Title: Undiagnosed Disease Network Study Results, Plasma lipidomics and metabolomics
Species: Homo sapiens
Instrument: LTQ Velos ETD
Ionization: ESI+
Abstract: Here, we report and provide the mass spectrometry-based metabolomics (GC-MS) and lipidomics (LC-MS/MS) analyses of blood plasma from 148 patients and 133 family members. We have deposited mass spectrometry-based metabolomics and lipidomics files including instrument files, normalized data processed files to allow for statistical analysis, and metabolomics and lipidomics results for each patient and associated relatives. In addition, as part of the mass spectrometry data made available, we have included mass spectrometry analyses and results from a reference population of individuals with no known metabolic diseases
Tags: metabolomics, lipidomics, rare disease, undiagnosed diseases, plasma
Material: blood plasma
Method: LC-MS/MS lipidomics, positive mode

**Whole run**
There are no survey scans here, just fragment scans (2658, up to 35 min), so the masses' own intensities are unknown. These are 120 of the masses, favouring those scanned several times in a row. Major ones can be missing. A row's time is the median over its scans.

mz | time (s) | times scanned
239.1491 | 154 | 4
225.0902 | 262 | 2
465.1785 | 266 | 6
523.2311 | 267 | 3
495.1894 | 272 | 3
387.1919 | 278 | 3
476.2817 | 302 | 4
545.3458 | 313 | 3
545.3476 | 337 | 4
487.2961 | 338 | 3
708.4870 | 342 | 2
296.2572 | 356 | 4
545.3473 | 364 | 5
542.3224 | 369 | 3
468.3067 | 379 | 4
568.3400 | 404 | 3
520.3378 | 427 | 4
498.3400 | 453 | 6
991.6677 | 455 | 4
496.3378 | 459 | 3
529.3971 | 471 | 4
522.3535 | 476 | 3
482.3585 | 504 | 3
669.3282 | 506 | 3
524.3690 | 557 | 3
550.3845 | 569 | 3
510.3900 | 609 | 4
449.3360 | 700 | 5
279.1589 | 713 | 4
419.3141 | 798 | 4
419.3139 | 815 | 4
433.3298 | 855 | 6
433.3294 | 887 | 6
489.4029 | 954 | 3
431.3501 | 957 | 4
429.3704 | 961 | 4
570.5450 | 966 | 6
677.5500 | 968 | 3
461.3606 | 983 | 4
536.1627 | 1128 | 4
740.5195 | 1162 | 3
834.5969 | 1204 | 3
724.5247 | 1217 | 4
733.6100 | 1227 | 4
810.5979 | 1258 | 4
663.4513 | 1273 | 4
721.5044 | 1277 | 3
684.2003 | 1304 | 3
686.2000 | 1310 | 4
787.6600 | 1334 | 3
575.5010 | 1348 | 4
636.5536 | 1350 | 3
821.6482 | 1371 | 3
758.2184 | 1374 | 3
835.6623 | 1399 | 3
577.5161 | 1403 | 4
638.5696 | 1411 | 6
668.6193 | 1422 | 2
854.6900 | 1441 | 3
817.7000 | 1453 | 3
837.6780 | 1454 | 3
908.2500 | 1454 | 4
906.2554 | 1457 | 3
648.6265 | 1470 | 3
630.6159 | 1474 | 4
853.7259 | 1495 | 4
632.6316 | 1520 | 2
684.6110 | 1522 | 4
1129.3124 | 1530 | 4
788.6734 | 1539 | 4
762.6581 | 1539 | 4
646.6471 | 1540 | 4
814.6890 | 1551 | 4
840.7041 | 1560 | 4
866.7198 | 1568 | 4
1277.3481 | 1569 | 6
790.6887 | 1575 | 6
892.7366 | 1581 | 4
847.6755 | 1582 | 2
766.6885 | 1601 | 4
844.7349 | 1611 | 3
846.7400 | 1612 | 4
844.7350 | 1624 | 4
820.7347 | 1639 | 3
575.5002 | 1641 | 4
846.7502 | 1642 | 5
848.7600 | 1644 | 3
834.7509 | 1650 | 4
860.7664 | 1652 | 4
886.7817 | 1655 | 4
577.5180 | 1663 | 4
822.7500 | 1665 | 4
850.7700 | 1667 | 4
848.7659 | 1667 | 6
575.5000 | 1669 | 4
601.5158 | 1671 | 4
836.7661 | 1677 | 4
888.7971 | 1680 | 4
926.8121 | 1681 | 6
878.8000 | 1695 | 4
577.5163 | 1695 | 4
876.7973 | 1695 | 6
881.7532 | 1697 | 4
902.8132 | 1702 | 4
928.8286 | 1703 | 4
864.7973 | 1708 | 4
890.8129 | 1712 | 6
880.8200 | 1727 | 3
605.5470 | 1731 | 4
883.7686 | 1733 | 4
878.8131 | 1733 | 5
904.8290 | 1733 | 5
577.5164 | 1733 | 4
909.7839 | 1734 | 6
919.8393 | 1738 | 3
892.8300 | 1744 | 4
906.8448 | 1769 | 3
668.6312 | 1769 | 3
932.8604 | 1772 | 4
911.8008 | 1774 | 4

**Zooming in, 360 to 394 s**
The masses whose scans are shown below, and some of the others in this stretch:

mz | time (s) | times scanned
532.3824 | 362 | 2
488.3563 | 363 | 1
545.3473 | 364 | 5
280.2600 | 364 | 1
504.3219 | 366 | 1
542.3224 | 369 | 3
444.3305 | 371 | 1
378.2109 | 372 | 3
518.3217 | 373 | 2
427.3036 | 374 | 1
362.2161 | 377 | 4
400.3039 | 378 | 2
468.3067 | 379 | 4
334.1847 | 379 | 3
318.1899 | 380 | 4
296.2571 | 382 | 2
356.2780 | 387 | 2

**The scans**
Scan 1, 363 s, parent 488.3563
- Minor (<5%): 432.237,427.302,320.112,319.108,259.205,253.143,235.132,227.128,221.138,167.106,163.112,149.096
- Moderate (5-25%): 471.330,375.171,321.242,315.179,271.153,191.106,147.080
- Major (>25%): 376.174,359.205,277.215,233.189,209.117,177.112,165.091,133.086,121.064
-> Likely CC(C)(C)CC(C)(C)c1ccc(OCCOCCOCCOCCOCCOCCO)cc1 (C26H46O7, [M+NH4]+). Likely class: Benzene and substituted derivatives.
Candidates for C26H46O7 [M+NH4]+, with the chance of each: CC(C)(C)CC(C)(C)c1ccc(OCCOCCOCCOCCOCCOCCO)cc1 73%; not listed 27%
Peaks: m/z 121.064 C8H9O+; m/z 147.080 C10H11O+; m/z 165.091 C10H13O2+; m/z 191.106 C12H15O2+; m/z 209.117 C12H17O3+; m/z 233.189 C16H25O+ (*CCOc1ccc(C(C)(C)CC(C)(C)C)cc1); m/z 271.153 C14H23O5+; m/z 315.179 C16H27O6+; m/z 359.205 C18H31O7+ (*c1ccc(OCCOCCOCCOCCOCCOCCO)cc1); m/z 471.330 C26H47O7+

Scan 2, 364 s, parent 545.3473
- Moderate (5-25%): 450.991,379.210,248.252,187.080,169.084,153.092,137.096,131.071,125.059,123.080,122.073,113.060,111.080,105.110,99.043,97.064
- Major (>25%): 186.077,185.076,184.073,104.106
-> By mass alone: 137.096 C9H13O+, 123.080 C8H11O+, 113.060 C6H9O2+, 104.106 C5H14NO+, 99.043 C5H7O2+, 97.064 C6H9O+. Often a marker: 104.106 (choline); isomers are possible.

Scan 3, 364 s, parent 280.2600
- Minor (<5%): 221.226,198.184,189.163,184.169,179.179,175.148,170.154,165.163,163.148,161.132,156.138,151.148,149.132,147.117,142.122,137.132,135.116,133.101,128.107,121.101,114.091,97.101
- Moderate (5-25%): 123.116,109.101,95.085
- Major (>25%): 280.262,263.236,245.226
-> Best ion formula, uncertain: C18H34NO+.
Peaks: m/z 95.085 C7H11+; m/z 97.101 C7H13+; m/z 109.101 C8H13+; m/z 114.091 C6H12NO+; m/z 121.101 C9H13+; m/z 123.116 C9H15+; m/z 128.107 C7H14NO+; m/z 133.101 C10H13+; m/z 135.116 C10H15+; m/z 137.132 C10H17+; m/z 142.122 C8H16NO+; m/z 147.117 C11H15+; m/z 149.132 C11H17+; m/z 151.148 C11H19+; m/z 156.138 C9H18NO+; m/z 163.148 C12H19+; m/z 165.163 C12H21+; m/z 170.154 C10H20NO+; m/z 179.179 C13H23+; m/z 184.169 C11H22NO+; m/z 198.184 C12H24NO+; m/z 221.226 C16H29+; m/z 245.226 C18H29+; m/z 263.236 C18H31O+; m/z 280.262 C18H34NO+ (precursor)

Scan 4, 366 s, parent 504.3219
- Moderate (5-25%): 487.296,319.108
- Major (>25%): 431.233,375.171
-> Best ion formula, uncertain: C29H47NO4P+.
Candidates for C29H43O4P [M+NH4]+, with the chance of each: CC(C)(C)c1cc2c(c(C(C)(C)C)c1)OP(=O)(O)Oc1c(cc(C(C)(C)C)cc1C(C)(C)C)C2 47%; not listed 53%
Peaks: m/z 319.108 C17H20O4P+; m/z 375.171 C21H28O4P+; m/z 431.233 C25H36O4P+; m/z 487.296 C29H44O4P+

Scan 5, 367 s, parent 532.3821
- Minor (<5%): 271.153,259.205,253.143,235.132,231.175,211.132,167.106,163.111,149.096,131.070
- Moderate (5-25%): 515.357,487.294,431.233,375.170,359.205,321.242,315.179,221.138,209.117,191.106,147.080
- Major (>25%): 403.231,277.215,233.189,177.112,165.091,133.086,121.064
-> Likely CC(C)(C)CC(C)(C)c1ccc(OCCOCCOCCOCCOCCOCCOCCO)cc1 (C28H50O8, [M+NH4]+). Likely class: Benzene and substituted derivatives.
Candidates for C28H50O8 [M+NH4]+, with the chance of each: CC(C)(C)CC(C)(C)c1ccc(OCCOCCOCCOCCOCCOCCOCCO)cc1 73%; not listed 27%
Peaks: m/z 121.064 C8H9O+; m/z 147.080 C10H11O+; m/z 165.091 C10H13O2+; m/z 191.106 C12H15O2+; m/z 209.117 C12H17O3+; m/z 233.189 C16H25O+ (*CCOc1ccc(C(C)(C)CC(C)(C)C)cc1); m/z 259.205 C18H27O+; m/z 277.215 C18H29O2+ (*CCOCCOc1ccc(C(C)(C)CC(C)(C)C)cc1); m/z 315.179 C16H27O6+; m/z 359.205 C18H31O7+; m/z 403.231 C20H35O8+ (*c1ccc(OCCOCCOCCOCCOCCOCCOCCO)cc1); m/z 515.357 C28H51O8+

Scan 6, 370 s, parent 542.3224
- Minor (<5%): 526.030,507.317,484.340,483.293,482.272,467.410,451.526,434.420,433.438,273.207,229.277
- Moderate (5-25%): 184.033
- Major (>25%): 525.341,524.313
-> Best ion formula, uncertain: C28H49NO7P+.
Peaks: m/z 524.313 C28H47NO6P+

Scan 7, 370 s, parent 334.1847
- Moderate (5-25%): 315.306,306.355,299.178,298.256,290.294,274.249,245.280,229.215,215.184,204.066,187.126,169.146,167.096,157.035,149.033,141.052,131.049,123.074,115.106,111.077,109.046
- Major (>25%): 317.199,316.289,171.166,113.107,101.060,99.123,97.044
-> Composition C15H28NO7+; not identified further. This scan alone may not settle the call. Some main peaks are unassigned, so the spectrum may be mixed.

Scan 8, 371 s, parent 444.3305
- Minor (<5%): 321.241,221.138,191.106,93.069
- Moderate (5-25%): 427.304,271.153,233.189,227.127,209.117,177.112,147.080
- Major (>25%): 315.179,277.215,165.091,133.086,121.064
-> Likely CC(C)(C)CC(C)(C)c1ccc(OCCOCCOCCOCCOCCO)cc1 (C24H42O6, [M+NH4]+).
Candidates for C24H42O6 [M+NH4]+, with the chance of each: CC(C)(C)CC(C)(C)c1ccc(OCCOCCOCCOCCOCCO)cc1 71%; CCCCCC(C)(C)c1ccc(OCCOCCOCCOCCOCCO)cc1 4%; not listed 25%
Peaks: m/z 121.064 C8H9O+; m/z 147.080 C10H11O+; m/z 165.091 C10H13O2+; m/z 209.117 C12H17O3+; m/z 227.127 C12H19O4+; m/z 233.189 C16H25O+ (*CCOc1ccc(C(C)(C)CC(C)(C)C)cc1); m/z 271.153 C14H23O5+; m/z 315.179 C16H27O6+ (*c1ccc(OCCOCCOCCOCCOCCO)cc1); m/z 427.304 C24H43O6+

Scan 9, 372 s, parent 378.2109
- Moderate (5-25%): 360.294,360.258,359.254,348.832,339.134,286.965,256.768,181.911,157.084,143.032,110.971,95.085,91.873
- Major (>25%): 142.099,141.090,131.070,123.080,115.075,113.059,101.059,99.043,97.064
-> Best ion formula, uncertain: C17H32NO8+. The call may need more than this one scan.
Peaks: m/z 95.085 C7H11+; m/z 97.064 C6H9O+; m/z 99.043 C5H7O2+; m/z 101.059 C5H9O2+; m/z 113.059 C6H9O2+; m/z 115.075 C6H11O2+; m/z 123.080 C8H11O+; m/z 131.070 C6H11O3+; m/z 141.090 C8H13O2+

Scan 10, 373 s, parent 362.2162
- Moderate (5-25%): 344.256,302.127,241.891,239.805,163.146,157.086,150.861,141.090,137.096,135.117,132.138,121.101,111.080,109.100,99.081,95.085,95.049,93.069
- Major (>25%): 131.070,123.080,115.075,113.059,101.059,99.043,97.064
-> Likely formula C17H28O7 ([M+NH4]+, ion C17H32NO7+).
Peaks: m/z 93.069 C7H9+; m/z 95.049 C6H7O+; m/z 95.085 C7H11+; m/z 97.064 C6H9O+; m/z 99.043 C5H7O2+; m/z 99.081 C6H11O+; m/z 101.059 C5H9O2+; m/z 109.100 C8H13+; m/z 111.080 C7H11O+; m/z 113.059 C6H9O2+; m/z 115.075 C6H11O2+; m/z 121.101 C9H13+; m/z 123.080 C8H11O+; m/z 131.070 C6H11O3+; m/z 135.117 C10H15+; m/z 137.096 C9H13O+; m/z 141.090 C8H13O2+; m/z 157.086 C8H13O3+

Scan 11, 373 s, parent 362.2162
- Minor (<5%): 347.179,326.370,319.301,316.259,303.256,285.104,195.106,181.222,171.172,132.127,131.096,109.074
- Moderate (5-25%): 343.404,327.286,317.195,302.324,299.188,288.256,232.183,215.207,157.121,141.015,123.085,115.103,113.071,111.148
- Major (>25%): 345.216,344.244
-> Composition C17H32NO7+; not identified further. This scan alone may not settle the call.

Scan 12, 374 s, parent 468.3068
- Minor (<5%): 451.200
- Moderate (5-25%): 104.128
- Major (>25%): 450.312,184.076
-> Composition C22H47NO7P+; not identified further. Some main peaks are unassigned, so the spectrum may be mixed.

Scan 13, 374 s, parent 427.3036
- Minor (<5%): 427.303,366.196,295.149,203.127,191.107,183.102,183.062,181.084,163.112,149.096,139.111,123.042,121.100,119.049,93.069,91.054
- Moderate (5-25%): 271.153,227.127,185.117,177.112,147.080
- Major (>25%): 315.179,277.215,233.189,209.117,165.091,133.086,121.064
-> Elutes with scan 8, and together they fit one molecule, C24H42O6, as [M+NH4]+ there and [M+H]+ here. [M+H]+ of C24H42O6; best candidate, uncertain: CC(C)(C)CC(C)(C)c1ccc(OCCOCCOCCOCCOCCO)cc1.
Candidates for C24H42O6 [M+H]+, with the chance of each: CC(C)(C)CC(C)(C)c1ccc(OCCOCCOCCOCCOCCO)cc1 69%; CCCCCC(C)(C)c1ccc(OCCOCCOCCOCCOCCO)cc1 4%; not listed 27%
Peaks: m/z 121.064 C8H9O+; m/z 147.080 C10H11O+; m/z 149.096 C10H13O+; m/z 165.091 C10H13O2+; m/z 185.117 C10H17O3+; m/z 209.117 C12H17O3+; m/z 227.127 C12H19O4+; m/z 233.189 C16H25O+; m/z 271.153 C14H23O5+; m/z 277.215 C18H29O2+; m/z 315.179 C16H27O6+; m/z 427.303 C24H43O6+ (precursor)

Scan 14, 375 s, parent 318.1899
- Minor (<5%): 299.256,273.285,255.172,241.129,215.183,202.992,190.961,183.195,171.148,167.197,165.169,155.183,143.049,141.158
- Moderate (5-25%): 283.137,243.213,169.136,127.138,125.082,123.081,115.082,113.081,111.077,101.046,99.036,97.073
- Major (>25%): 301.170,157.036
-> Best ion formula, uncertain: C15H28NO6+. This scan alone may not settle the call. Some main peaks are unassigned, so the spectrum may be mixed.

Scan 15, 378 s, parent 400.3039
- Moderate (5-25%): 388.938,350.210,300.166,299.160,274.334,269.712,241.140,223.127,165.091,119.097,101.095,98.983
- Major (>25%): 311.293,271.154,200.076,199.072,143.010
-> Best ion formula, uncertain: C22H42NO5+. This scan alone may not settle the call.

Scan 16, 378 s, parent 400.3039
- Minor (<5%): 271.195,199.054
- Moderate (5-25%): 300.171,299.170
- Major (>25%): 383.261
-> Composition C22H42NO5+; not identified further. This scan alone may not settle the call. Some main peaks are unassigned, so the spectrum may be mixed.

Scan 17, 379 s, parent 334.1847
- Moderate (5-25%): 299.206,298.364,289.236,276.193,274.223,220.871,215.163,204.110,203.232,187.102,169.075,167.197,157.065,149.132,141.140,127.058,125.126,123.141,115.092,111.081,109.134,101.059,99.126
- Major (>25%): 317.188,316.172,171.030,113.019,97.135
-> Composition C15H28NO7+; not identified further. This scan alone may not settle the call.

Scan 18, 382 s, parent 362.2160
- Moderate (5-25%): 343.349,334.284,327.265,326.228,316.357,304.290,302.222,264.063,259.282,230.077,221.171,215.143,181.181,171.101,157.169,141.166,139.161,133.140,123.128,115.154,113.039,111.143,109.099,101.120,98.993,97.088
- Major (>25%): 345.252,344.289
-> Composition C17H32NO7+; not identified further. This scan alone may not settle the call.

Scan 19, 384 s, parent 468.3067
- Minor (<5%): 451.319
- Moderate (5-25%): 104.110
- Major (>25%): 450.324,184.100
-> Composition C22H47NO7P+; not identified further. This scan alone may not settle the call. Some main peaks are unassigned, so the spectrum may be mixed.

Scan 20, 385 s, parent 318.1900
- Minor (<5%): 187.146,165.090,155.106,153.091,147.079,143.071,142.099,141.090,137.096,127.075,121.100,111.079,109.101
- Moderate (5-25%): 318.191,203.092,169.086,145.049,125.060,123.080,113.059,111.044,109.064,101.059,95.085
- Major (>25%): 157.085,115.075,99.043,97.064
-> Likely formula C15H24O6 ([M+NH4]+, ion C15H28NO6+).
Candidates for C15H24O6 [M+NH4]+, with the chance of each: CC=COC1C(C2COC(C)(C)O2)OC2OC(C)(C)OC21 11%; not listed 89%
Peaks: m/z 95.085 C7H11+; m/z 97.064 C6H9O+; m/z 99.043 C5H7O2+; m/z 101.059 C5H9O2+; m/z 109.064 C7H9O+; m/z 111.044 C6H7O2+; m/z 111.079 C7H11O+; m/z 113.059 C6H9O2+; m/z 115.075 C6H11O2+; m/z 123.080 C8H11O+; m/z 125.060 C7H9O2+; m/z 127.075 C7H11O2+; m/z 137.096 C9H13O+; m/z 141.090 C8H13O2+; m/z 145.049 C6H9O4+; m/z 157.085 C8H13O3+; m/z 169.086 C9H13O3+; m/z 203.092 C9H15O5+; m/z 318.191 C15H28NO6+ (precursor)

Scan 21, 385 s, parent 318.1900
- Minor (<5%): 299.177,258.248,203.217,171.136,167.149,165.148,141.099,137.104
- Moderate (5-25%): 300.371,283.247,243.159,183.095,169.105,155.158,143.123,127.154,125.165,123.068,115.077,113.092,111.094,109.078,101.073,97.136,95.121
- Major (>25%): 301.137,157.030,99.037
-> Composition C15H28NO6+; not identified further. This scan alone may not settle the call. Some main peaks are unassigned, so the spectrum may be mixed.

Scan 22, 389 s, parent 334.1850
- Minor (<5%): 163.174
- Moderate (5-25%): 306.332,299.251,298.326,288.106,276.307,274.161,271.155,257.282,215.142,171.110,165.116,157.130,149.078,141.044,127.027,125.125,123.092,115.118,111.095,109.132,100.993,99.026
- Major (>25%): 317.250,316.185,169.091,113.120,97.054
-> Composition C15H28NO7+; not identified further. This scan alone may not settle the call. Some main peaks are unassigned, so the spectrum may be mixed.

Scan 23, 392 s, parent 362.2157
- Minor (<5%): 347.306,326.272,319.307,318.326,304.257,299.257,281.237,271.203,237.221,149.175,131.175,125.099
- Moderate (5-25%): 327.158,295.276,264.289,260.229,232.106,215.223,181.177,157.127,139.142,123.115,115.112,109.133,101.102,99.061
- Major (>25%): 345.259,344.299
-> Composition C17H32NO7+; not identified further. This scan alone may not settle the call.

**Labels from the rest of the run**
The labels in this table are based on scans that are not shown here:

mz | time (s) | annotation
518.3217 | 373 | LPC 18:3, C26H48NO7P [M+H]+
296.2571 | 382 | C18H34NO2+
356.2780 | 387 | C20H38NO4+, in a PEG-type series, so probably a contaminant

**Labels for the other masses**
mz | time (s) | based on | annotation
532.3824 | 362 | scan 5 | likely CC(C)(C)CC(C)(C)c1ccc(OCCOCCOCCOCCOCCOCCOCCO)cc1, C28H50O8 [M+NH4]+, usually a lab contaminant
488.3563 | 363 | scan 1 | likely CC(C)(C)CC(C)(C)c1ccc(OCCOCCOCCOCCOCCOCCO)cc1, C26H46O7 [M+NH4]+, usually a lab contaminant
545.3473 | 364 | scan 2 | not assigned
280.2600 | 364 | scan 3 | tentatively C18H34NO+
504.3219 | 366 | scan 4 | tentatively C29H47NO4P+
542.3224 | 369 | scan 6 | tentatively C28H49NO7P+
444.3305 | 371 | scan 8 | likely CC(C)(C)CC(C)(C)c1ccc(OCCOCCOCCOCCOCCO)cc1, C24H42O6 [M+NH4]+, usually a lab contaminant
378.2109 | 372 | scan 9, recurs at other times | tentatively C17H32NO8+ (perhaps background, or a peak's tail)
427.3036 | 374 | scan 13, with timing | probably [M+H]+ of the molecule that gives 444.3305 (likely CC(C)(C)CC(C)(C)c1ccc(OCCOCCOCCOCCOCCO)cc1), usually a lab contaminant
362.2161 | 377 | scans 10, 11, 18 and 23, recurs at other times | probably C17H28O7 [M+NH4]+ (perhaps background, or a peak's tail)
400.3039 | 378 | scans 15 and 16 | tentatively C22H42NO5+, in a PEG-type series, so probably a contaminant
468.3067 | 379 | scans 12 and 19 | probably C22H47NO7P+ (the spectrum may be mixed)
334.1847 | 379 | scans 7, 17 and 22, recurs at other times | probably C15H28NO7+ (the spectrum may be mixed) (perhaps background, or a peak's tail)
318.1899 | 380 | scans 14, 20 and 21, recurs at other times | probably C15H24O6 [M+NH4]+ (perhaps background, or a peak's tail)

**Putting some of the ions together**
- At 371 s, 2 masses probably come from one molecule, likely CC(C)(C)CC(C)(C)c1ccc(OCCOCCOCCOCCOCCO)cc1 (C24H42O6), usually a lab contaminant: 444.3305 [M+NH4]+ and 427.3036 [M+H]+.